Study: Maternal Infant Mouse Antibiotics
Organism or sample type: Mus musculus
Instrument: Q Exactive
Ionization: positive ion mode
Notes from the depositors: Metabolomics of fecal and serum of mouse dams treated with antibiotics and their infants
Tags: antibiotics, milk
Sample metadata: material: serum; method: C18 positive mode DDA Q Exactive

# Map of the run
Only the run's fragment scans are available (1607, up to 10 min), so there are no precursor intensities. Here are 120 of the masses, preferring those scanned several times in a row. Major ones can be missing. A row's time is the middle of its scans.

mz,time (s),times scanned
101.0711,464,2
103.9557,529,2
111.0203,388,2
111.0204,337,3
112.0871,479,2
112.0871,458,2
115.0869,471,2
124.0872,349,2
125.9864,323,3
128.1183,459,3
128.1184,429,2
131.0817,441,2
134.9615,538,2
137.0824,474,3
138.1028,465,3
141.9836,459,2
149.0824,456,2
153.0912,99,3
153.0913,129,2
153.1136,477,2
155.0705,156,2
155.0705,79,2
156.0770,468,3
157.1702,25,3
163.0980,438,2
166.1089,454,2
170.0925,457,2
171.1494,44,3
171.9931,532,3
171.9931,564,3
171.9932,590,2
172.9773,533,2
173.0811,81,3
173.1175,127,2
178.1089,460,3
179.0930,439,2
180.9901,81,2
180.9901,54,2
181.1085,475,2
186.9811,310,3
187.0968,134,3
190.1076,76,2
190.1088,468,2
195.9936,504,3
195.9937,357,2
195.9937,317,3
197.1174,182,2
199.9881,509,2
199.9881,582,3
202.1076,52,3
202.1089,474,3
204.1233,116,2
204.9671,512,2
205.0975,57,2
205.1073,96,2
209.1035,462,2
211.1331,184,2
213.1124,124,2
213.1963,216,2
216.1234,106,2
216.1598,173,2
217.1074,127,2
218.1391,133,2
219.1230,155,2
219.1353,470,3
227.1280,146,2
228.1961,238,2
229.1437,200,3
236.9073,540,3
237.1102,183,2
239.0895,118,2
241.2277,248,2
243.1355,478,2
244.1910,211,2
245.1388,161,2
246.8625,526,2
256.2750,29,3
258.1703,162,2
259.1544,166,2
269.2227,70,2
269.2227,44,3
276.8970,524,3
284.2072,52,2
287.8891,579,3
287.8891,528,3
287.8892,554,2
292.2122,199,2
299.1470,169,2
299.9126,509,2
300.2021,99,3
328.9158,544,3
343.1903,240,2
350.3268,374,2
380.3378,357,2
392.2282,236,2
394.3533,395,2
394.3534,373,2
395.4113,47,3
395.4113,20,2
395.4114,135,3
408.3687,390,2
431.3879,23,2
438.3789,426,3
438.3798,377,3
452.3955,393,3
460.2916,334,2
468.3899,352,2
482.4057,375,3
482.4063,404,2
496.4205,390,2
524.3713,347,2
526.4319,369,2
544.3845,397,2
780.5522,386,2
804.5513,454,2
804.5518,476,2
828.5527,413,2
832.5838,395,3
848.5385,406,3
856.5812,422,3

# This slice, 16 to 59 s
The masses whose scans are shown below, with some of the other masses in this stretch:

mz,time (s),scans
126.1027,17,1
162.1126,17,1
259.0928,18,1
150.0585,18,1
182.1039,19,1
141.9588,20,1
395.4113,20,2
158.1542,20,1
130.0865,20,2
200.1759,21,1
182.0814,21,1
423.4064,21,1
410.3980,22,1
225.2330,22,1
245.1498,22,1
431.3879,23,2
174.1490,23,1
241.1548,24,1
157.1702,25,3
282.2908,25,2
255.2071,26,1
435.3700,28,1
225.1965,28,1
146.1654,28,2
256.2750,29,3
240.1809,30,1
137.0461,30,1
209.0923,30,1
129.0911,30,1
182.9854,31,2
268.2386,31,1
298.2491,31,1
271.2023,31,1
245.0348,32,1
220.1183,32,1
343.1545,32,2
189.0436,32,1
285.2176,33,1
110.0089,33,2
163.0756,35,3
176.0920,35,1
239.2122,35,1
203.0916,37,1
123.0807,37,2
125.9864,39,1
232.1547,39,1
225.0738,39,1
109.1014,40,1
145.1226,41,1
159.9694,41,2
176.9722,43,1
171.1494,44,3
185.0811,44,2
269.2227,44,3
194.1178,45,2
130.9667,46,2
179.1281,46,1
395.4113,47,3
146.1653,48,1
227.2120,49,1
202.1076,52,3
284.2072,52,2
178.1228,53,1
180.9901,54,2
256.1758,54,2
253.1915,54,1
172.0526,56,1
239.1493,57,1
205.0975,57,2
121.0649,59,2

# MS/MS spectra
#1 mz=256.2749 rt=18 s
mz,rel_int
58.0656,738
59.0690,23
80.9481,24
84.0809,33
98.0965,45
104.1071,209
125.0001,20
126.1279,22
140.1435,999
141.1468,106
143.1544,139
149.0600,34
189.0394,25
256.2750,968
Likely formula C15H33N3 ([M+H]+, ion C15H34N3+). Confidence 0.96.
Peaks: 58.0656 C3H8N+; 98.0965 C6H12N+; 140.1435 C9H18N+; 143.1544 C8H19N2+; 256.2750 precursor
Structure candidates for C15H33N3 [M+H]+, most likely first: N'-(2,2,6,6-tetramethylpiperidin-4-yl)hexane-1,6-diamine, CC1(C)CC(NCCCCCCN)CC(C)(C)N1: 18%; not listed: 82%

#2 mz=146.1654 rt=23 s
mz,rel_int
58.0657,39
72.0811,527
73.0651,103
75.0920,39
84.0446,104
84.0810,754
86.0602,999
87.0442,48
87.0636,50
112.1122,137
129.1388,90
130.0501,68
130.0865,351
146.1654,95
[M+H]+ of C7H19N3, probably spermidine, NCCCCNCCCN. Some main peaks are unassigned, so the spectrum may be mixed.

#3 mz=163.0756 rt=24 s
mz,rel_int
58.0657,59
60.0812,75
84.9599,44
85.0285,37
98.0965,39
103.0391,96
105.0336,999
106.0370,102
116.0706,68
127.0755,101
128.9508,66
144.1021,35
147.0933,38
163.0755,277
[M+H]+ of C10H10O2, probably Benzoylacetone, CC(=O)CC(=O)c1ccccc1. Confidence 0.74.
Peaks: 105.0336 C7H5O+ benzoyl; 163.0755 precursor
Structure candidates for C10H10O2 [M+H]+, most likely first: Benzoylacetone, CC(=O)CC(=O)c1ccccc1: 74%; not listed: 26%

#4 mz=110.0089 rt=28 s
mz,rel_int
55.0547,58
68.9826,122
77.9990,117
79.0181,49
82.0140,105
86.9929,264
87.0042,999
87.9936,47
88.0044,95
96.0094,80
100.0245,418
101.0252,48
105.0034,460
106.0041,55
Likely magnesium adduct ion: MgC3H4NO2+. Confidence 0.96.

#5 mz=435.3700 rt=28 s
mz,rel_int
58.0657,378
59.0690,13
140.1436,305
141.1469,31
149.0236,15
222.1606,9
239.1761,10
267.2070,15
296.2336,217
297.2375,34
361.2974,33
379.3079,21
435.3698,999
Candidate ion formulas, none certain: C25H47N4O2+ 0.76. If right, neutral C25H46N4O2, [M+H]+. Under C25H47N4O2+: assigned product ions: 379.3079 C21H39N4O2+, 361.2974 C21H37N4O+, 296.2336 C16H30N3O2+, 140.1436 C9H18N+, 58.0657 C3H8N+.

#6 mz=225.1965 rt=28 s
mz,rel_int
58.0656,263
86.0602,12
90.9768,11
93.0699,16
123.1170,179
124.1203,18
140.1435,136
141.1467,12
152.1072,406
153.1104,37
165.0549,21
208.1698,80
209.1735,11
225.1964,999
Likely formula C13H24N2O ([M+H]+, ion C13H25N2O+). Confidence 0.91.
Peaks: 58.0656 C3H8N+; 93.0699 C7H9+; 123.1170 C9H15+; 140.1435 C9H18N+ loss of C4H7NO; 152.1072 C9H14NO+ loss of C4H11N; 208.1698 C13H22NO+ loss of NH3; 225.1964 precursor
Structure candidates for C13H24N2O [M+H]+, most likely first: C=C(C)C(=O)NC1CC(C)(C)NC(C)(C)C1: 47%; 1-(2,2,6,6-tetramethylpiperidin-4-yl)pyrrolidin-2-one, CC1(C)CC(N2CCCC2=O)CC(C)(C)N1: 20%; N-(2,2,6,6-tetramethylpiperidin-4-yl)but-2-enamide, CC=CC(=O)NC1CC(C)(C)NC(C)(C)C1: 6%; CC1(C)CC(NC(=O)C2CC2)CC(C)(C)N1: 4%; not listed: 23%

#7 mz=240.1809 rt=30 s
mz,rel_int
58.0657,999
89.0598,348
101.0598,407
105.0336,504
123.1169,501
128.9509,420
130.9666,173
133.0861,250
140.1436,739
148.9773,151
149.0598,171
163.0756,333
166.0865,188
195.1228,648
Tentative composition C10H26NO5+. A better scan would help confirm this. Confidence 0.75.
Peaks: 58.0657 C3H8N+; 89.0598 C4H9O2+; 101.0598 C5H9O2+; 123.1169 C9H15+; 140.1436 C9H18N+; 195.1228 C8H19O5+ loss of C2H7N

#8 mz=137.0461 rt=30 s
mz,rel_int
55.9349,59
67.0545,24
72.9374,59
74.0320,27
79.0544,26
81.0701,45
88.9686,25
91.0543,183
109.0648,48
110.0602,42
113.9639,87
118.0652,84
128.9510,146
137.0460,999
Tentative composition C5H5N4O+. A better scan would help confirm this.

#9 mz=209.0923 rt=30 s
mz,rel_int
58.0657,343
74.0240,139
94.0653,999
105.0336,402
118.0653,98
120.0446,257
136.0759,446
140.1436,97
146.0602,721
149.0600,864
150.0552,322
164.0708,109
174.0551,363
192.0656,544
C10H12N2O3, [M+H]+: Kynurenine or an isomer (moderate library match). Nc1ccccc1C(=O)CC(N)C(=O)O. Compound class: Organic oxygen compounds > Organooxygen compounds.
Peaks: 74.0240 C2H4NO2+; 94.0653 C6H8N+; 118.0653 C8H8N+ loss of C2H5NO3; 120.0446 C7H6NO+ loss of C3H7NO2; 136.0759 C8H10NO+ loss of C2H3NO2; 146.0602 C9H8NO+ loss of CH5NO2; 150.0552 C8H8NO2+ loss of C2H5NO; 164.0708 C9H10NO2+ loss of CH3NO; 174.0551 C10H8NO2+ loss of H2O + NH3; 192.0656 C10H10NO3+ loss of NH3

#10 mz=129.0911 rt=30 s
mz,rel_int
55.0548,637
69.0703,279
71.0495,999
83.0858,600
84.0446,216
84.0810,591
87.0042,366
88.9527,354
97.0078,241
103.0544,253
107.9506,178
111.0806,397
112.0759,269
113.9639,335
Precursor loses H2O to 111.0806, CH2O2 to 83.0858, C2H4O2 to 69.0703. Fragments with one fitting formula: 111.0806 C7H11O+, 84.0810 C5H10N+, 84.0446 C4H6NO+, 83.0858 C6H11+, 71.0495 C4H7O+, 69.0703 C5H9+, 55.0548 C4H7+. Commonly read as 84.0810 (lysine or pipecolate immonium), 84.0446 (glutamate or glutamine fragment), though other structures fit.

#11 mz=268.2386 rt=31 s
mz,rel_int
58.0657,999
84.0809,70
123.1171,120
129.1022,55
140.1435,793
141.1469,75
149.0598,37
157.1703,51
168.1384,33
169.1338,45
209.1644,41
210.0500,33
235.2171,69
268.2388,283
Tentative composition C15H30N3O+. Confidence 0.57.
Peaks: 58.0657 C3H8N+; 84.0809 C5H10N+; 123.1171 C9H15+; 129.1022 C6H13N2O+; 140.1435 C9H18N+; 157.1703 C9H21N2+; 169.1338 C9H17N2O+ loss of C6H13N; 209.1644 C12H21N2O+ loss of C3H9N; 268.2388 precursor

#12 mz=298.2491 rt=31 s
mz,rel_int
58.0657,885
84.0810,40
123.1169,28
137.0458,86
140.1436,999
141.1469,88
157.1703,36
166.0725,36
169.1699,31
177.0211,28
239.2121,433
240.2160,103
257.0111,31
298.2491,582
Candidate ion formulas, none certain: C16H32N3O2+ 0.61. Under C16H32N3O2+: fragment formulas: 239.2121 C14H27N2O+, 140.1436 C9H18N+, 84.0810 C5H10N+, 58.0657 C3H8N+.

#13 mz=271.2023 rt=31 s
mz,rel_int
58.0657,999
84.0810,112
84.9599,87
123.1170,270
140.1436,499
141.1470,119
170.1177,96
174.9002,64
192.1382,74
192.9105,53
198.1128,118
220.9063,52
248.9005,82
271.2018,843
Likely formula C14H26N2O3 ([M+H]+, ion C14H27N2O3+). Confidence 0.83.
Peaks: 58.0657 C3H8N+; 84.0810 C5H10N+; 123.1170 C9H15+; 140.1436 C9H18N+; 170.1177 C9H16NO2+; 192.1382 C12H18NO+; 198.1128 C10H16NO3+ loss of C4H11N; 271.2018 precursor

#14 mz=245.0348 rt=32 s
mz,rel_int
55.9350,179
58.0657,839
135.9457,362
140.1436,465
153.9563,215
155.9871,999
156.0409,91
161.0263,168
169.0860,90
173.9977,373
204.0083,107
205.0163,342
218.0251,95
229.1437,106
Likely iron adduct ion: FeC8H15NO4+. A better scan would help confirm this. Confidence 0.88.

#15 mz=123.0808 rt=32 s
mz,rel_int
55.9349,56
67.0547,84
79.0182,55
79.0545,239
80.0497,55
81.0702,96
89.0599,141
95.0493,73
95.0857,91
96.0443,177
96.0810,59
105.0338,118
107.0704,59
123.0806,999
Likely formula C8H10O ([M+H]+, ion C8H11O+).

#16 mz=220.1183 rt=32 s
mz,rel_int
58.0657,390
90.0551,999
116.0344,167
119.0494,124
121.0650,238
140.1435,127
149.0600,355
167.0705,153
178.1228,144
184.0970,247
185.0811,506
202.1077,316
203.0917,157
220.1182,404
Tentatively pantothenic acid, CC(C)(CO)C(O)C(=O)NCCC(=O)O (C9H17NO5, [M+H]+). Confidence 0.58.
Peaks: 58.0657 C3H8N+; 90.0551 C3H8NO2+; 116.0344 C4H6NO3+; 119.0494 C8H7O+; 121.0650 C8H9O+; 149.0600 C9H9O2+; 167.0705 C9H11O3+ loss of 2 H2O + NH3; 184.0970 C9H14NO3+ loss of 2 H2O; 185.0811 C9H13O4+ loss of H2O + NH3; 202.1077 C9H16NO4+ loss of H2O; 203.0917 C9H15O5+ loss of NH3; 220.1182 precursor
Structure candidates for C9H17NO5 [M+H]+, most likely first: pantothenic acid, CC(C)(CO)C(O)C(=O)NCCC(=O)O: 58%; CC(C)(CO)C(O)C(=O)OCCC(N)=O: 5%; not listed: 37%

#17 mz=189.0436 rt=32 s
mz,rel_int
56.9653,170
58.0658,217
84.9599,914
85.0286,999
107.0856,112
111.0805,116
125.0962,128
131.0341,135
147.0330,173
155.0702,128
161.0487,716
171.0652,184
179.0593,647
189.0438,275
Likely calcium adduct ion: CaC6H13O4+. Confidence 0.60.

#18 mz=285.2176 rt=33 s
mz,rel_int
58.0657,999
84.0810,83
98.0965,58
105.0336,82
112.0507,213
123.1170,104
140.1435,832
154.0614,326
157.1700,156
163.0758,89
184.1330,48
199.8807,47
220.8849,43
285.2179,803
Fragments with one fitting formula: 157.1700 C9H21N2+, 140.1435 C9H18N+, 123.1170 C9H15+, 98.0965 C6H12N+, 84.0810 C5H10N+.

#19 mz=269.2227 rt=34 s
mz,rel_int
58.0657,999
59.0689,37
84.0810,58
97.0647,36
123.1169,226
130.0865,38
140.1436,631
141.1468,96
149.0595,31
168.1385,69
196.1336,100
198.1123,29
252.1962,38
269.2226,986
The ion is C15H29N2O2+. Confidence 0.94.
Peaks: 58.0657 C3H8N+; 84.0810 C5H10N+; 123.1169 C9H15+; 140.1436 C9H18N+; 168.1385 C10H18NO+; 196.1336 C11H18NO2+ loss of C4H11N; 269.2226 precursor

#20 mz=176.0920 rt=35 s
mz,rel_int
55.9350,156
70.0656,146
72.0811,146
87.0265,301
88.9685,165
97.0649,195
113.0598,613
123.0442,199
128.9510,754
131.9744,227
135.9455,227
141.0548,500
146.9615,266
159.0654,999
Likely formula C7H10O4 ([M+NH4]+, ion C7H14NO4+). Confidence 0.97.
Peaks: 97.0649 C6H9O+ loss of CH5NO3; 113.0598 C6H9O2+ loss of CH5NO2; 123.0442 C7H7O2+ loss of 2 H2O + NH3; 141.0548 C7H9O3+ loss of H2O + NH3; 159.0654 C7H11O4+ loss of NH3

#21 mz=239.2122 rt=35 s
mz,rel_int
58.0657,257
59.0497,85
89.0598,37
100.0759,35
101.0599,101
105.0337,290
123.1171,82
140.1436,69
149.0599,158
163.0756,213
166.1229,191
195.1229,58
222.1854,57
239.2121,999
Tentative composition C14H27N2O+. Confidence 0.61.
Peaks: 58.0657 C3H8N+; 59.0497 C3H7O+; 100.0759 C5H10NO+; 105.0337 C7H5O+; 123.1171 C9H15+; 140.1436 C9H18N+ loss of C5H9NO; 166.1229 C10H16NO+ loss of C4H11N; 222.1854 C14H24NO+ loss of NH3; 239.2121 precursor

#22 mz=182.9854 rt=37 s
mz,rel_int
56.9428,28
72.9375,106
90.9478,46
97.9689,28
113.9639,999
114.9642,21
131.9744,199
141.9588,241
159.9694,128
Reads as inorganic or metal-containing ion. Confidence 0.80.

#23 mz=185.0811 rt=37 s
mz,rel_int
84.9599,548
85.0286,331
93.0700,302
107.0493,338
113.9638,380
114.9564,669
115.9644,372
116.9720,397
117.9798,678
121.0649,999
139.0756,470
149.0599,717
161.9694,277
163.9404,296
The ion is C9H13O4+. Some main peaks are unassigned, so the spectrum may be mixed.

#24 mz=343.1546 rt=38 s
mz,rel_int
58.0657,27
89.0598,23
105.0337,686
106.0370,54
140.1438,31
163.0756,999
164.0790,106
Tentatively Di(propylene glycol) dibenzoate, CC(COCC(C)OC(=O)c1ccccc1)OC(=O)c1ccccc1 (C20H22O5, [M+H]+). Confidence 0.61.
Peaks: 105.0337 C7H5O+; 163.0756 C10H11O2+
Structure candidates for C20H22O5 [M+H]+, most likely first: Di(propylene glycol) dibenzoate, CC(COCC(C)OC(=O)c1ccccc1)OC(=O)c1ccccc1: 61%; 2-(2-benzoyloxypropoxy)propyl benzoate, CC(COC(=O)c1ccccc1)OCC(C)OC(=O)c1ccccc1: 11%; 3-(3-benzoyloxypropoxy)propyl benzoate, O=C(OCCCOCCCOC(=O)c1ccccc1)c1ccccc1: 10%; 2-(1-benzoyloxypropan-2-yloxy)propyl benzoate, CC(COC(=O)c1ccccc1)OC(C)COC(=O)c1ccccc1: 9%; not listed: 9%

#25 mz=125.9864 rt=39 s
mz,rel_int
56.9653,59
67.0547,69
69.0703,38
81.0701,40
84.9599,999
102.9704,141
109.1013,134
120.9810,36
Likely calcium adduct ion: CaC3H4NO2+. Confidence 0.79.

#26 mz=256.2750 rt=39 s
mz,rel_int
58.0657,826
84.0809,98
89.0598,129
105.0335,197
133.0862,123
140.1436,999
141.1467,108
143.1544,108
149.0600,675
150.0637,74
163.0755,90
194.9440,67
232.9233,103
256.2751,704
Tentative composition C15H34N3+. Confidence 0.65.
Peaks: 58.0657 C3H8N+; 84.0809 C5H10N+; 140.1436 C9H18N+; 143.1544 C8H19N2+; 256.2751 precursor

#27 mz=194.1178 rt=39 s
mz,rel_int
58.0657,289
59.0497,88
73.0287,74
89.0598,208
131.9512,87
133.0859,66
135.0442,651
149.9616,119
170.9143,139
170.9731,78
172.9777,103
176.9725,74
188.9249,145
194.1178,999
Tentative composition C11H16NO2+. Confidence 0.66.
Peaks: 58.0657 C3H8N+; 59.0497 C3H7O+; 73.0287 C3H5O2+; 135.0442 C8H7O2+ loss of C3H9N; 194.1178 precursor
Structure candidates for C11H16NO2 [M]+, most likely first: (3-carboxyphenyl)methyl-trimethylazanium, C[N+](C)(C)Cc1cccc(C(=O)O)c1: 36%; (4-carboxyphenyl)methyl-trimethylazanium, C[N+](C)(C)Cc1ccc(C(=O)O)cc1: 5%; not listed: 59%

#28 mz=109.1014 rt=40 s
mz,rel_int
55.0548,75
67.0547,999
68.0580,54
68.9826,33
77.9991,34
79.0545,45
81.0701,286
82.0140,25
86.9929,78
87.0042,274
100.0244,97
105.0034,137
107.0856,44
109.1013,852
The ion is C8H13+. Confidence 1.00.
Peaks: 55.0548 C4H7+ loss of C4H6; 67.0547 C5H7+ loss of C3H6; 79.0545 C6H7+ loss of C2H6; 81.0701 C6H9+ loss of C2H4; 109.1013 precursor

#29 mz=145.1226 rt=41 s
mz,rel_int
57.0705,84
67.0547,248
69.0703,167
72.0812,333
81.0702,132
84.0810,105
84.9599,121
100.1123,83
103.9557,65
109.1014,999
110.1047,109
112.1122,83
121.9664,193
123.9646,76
Precursor loses 2 H2O to 109.1014. Fragments with one fitting formula: 100.1123 C6H14N+, 84.0810 C5H10N+, 72.0812 C4H10N+, 69.0703 C5H9+.

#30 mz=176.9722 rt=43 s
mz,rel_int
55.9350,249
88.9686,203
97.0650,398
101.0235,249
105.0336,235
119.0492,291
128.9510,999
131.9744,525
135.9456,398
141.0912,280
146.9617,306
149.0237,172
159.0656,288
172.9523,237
Likely iron adduct ion: FeC3H7NO4+. A better scan would help confirm this. Confidence 0.87.

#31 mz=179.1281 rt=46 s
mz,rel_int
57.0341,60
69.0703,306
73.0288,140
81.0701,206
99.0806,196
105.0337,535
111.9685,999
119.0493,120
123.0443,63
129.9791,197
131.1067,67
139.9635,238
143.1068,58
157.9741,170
Tentative composition C8H19O4+. Some main peaks are unassigned, so the spectrum may be mixed.

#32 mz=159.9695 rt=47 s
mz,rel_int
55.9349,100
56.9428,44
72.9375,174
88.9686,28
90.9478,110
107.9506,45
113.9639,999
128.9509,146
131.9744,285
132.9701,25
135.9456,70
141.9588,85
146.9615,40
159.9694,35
Reads as inorganic or metal-containing ion. Confidence 0.80.

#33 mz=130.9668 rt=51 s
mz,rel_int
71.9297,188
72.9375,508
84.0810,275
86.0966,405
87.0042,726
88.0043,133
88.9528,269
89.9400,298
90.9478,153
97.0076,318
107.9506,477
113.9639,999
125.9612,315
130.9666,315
Likely iron adduct ion: FeC2H5NO2+. Confidence 0.97.

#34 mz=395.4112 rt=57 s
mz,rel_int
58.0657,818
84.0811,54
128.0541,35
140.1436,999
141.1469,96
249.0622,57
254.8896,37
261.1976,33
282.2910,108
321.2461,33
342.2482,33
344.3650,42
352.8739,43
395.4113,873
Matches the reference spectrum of HALS: 61260-55-7. Formula C24H50N4, ion [M+H]+, structure CC1(C)CC(NCCCCCCNC2CC(C)(C)NC(C)(C)C2)CC(C)(C)N1.
Peaks: 58.0657 C3H8N+; 84.0811 C5H10N+ tetrahydropyridinium (piperidine type); 140.1436 C9H18N+; 282.2910 C17H36N3+; 395.4113 precursor

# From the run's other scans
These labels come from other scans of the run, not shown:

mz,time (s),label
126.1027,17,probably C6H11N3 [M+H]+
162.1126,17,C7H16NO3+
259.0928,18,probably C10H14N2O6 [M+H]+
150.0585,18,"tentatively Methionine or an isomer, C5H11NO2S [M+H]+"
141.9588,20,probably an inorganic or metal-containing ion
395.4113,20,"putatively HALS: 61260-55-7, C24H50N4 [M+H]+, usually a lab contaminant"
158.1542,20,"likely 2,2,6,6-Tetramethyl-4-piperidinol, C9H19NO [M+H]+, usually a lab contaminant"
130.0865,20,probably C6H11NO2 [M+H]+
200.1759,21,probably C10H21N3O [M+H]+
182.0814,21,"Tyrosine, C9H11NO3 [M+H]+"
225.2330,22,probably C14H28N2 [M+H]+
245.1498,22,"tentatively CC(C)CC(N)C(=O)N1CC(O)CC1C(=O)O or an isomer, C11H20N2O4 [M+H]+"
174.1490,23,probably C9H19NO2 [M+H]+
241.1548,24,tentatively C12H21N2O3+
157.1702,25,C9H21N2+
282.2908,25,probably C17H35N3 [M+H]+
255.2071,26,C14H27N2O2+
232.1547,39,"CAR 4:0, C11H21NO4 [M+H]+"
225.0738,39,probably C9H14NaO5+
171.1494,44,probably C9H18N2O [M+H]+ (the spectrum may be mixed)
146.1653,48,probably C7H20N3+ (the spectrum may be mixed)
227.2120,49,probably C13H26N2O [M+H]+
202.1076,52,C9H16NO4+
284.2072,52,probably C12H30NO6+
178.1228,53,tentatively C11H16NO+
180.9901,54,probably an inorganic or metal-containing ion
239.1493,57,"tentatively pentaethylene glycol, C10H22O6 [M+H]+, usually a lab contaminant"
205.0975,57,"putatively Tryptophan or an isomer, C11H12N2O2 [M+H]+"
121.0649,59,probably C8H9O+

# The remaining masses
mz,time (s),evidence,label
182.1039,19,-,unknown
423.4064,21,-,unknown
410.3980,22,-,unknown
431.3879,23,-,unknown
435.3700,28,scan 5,unknown
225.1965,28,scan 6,probably C13H24N2O [M+H]+
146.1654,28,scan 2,"likely spermidine, C7H19N3 [M+H]+ (the spectrum may be mixed)"
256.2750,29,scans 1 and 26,probably C15H33N3 [M+H]+
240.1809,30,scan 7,tentatively C10H26NO5+
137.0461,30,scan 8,tentatively C5H5N4O+
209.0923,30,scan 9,"tentatively Kynurenine or an isomer, C10H12N2O3 [M+H]+"
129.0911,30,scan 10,unknown
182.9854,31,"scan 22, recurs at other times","probably an inorganic or metal-containing ion (perhaps background, or a peak's tail)"
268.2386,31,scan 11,tentatively C15H30N3O+
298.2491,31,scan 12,unknown
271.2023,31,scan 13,probably C14H26N2O3 [M+H]+
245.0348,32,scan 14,probably an iron adduct ion
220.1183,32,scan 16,"tentatively pantothenic acid, C9H17NO5 [M+H]+"
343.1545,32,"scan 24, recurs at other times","tentatively Di(propylene glycol) dibenzoate, C20H22O5 [M+H]+, usually a lab contaminant (perhaps background, or a peak's tail)"
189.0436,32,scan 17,probably a calcium adduct ion
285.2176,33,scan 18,unknown
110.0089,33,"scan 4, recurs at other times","probably a magnesium adduct ion (perhaps background, or a peak's tail)"
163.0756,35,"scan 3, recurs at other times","likely Benzoylacetone, C10H10O2 [M+H]+ (perhaps background, or a peak's tail)"
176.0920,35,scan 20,probably C7H10O4 [M+NH4]+
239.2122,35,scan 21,tentatively C14H27N2O+
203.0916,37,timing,probably [M+H-NH3]+ of the molecule that gives 220.1183 (tentatively pantothenic acid)
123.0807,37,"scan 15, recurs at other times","probably C8H10O [M+H]+ (perhaps background, or a peak's tail)"
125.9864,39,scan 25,probably a calcium adduct ion
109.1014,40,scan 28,C8H13+
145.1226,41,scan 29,unknown
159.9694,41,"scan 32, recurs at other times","probably an inorganic or metal-containing ion (perhaps background, or a peak's tail)"
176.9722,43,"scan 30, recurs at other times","probably an iron adduct ion (perhaps background, or a peak's tail)"
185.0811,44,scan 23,probably C9H13O4+ (the spectrum may be mixed)
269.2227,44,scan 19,C15H29N2O2+
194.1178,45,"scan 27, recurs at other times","tentatively C11H16NO2+ (perhaps background, or a peak's tail)"
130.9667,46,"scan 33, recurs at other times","probably an iron adduct ion (perhaps background, or a peak's tail)"
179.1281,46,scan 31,tentatively C8H19O4+ (the spectrum may be mixed)
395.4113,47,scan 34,"putatively HALS: 61260-55-7, C24H50N4 [M+H]+, usually a lab contaminant"
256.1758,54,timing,"probably [M+NH4]+ of the molecule that gives 239.1493 (tentatively pentaethylene glycol), usually a lab contaminant"
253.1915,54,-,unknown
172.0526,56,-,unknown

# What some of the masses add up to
- At 32 s, 2 masses probably come from one molecule, tentatively pantothenic acid (C9H17NO5): 220.1183 [M+H]+ and 203.0916 [M+H-NH3]+.
- At 57 s, 2 masses probably come from one molecule, tentatively pentaethylene glycol (C10H22O6), usually a lab contaminant: 239.1493 [M+H]+ and 256.1758 [M+NH4]+.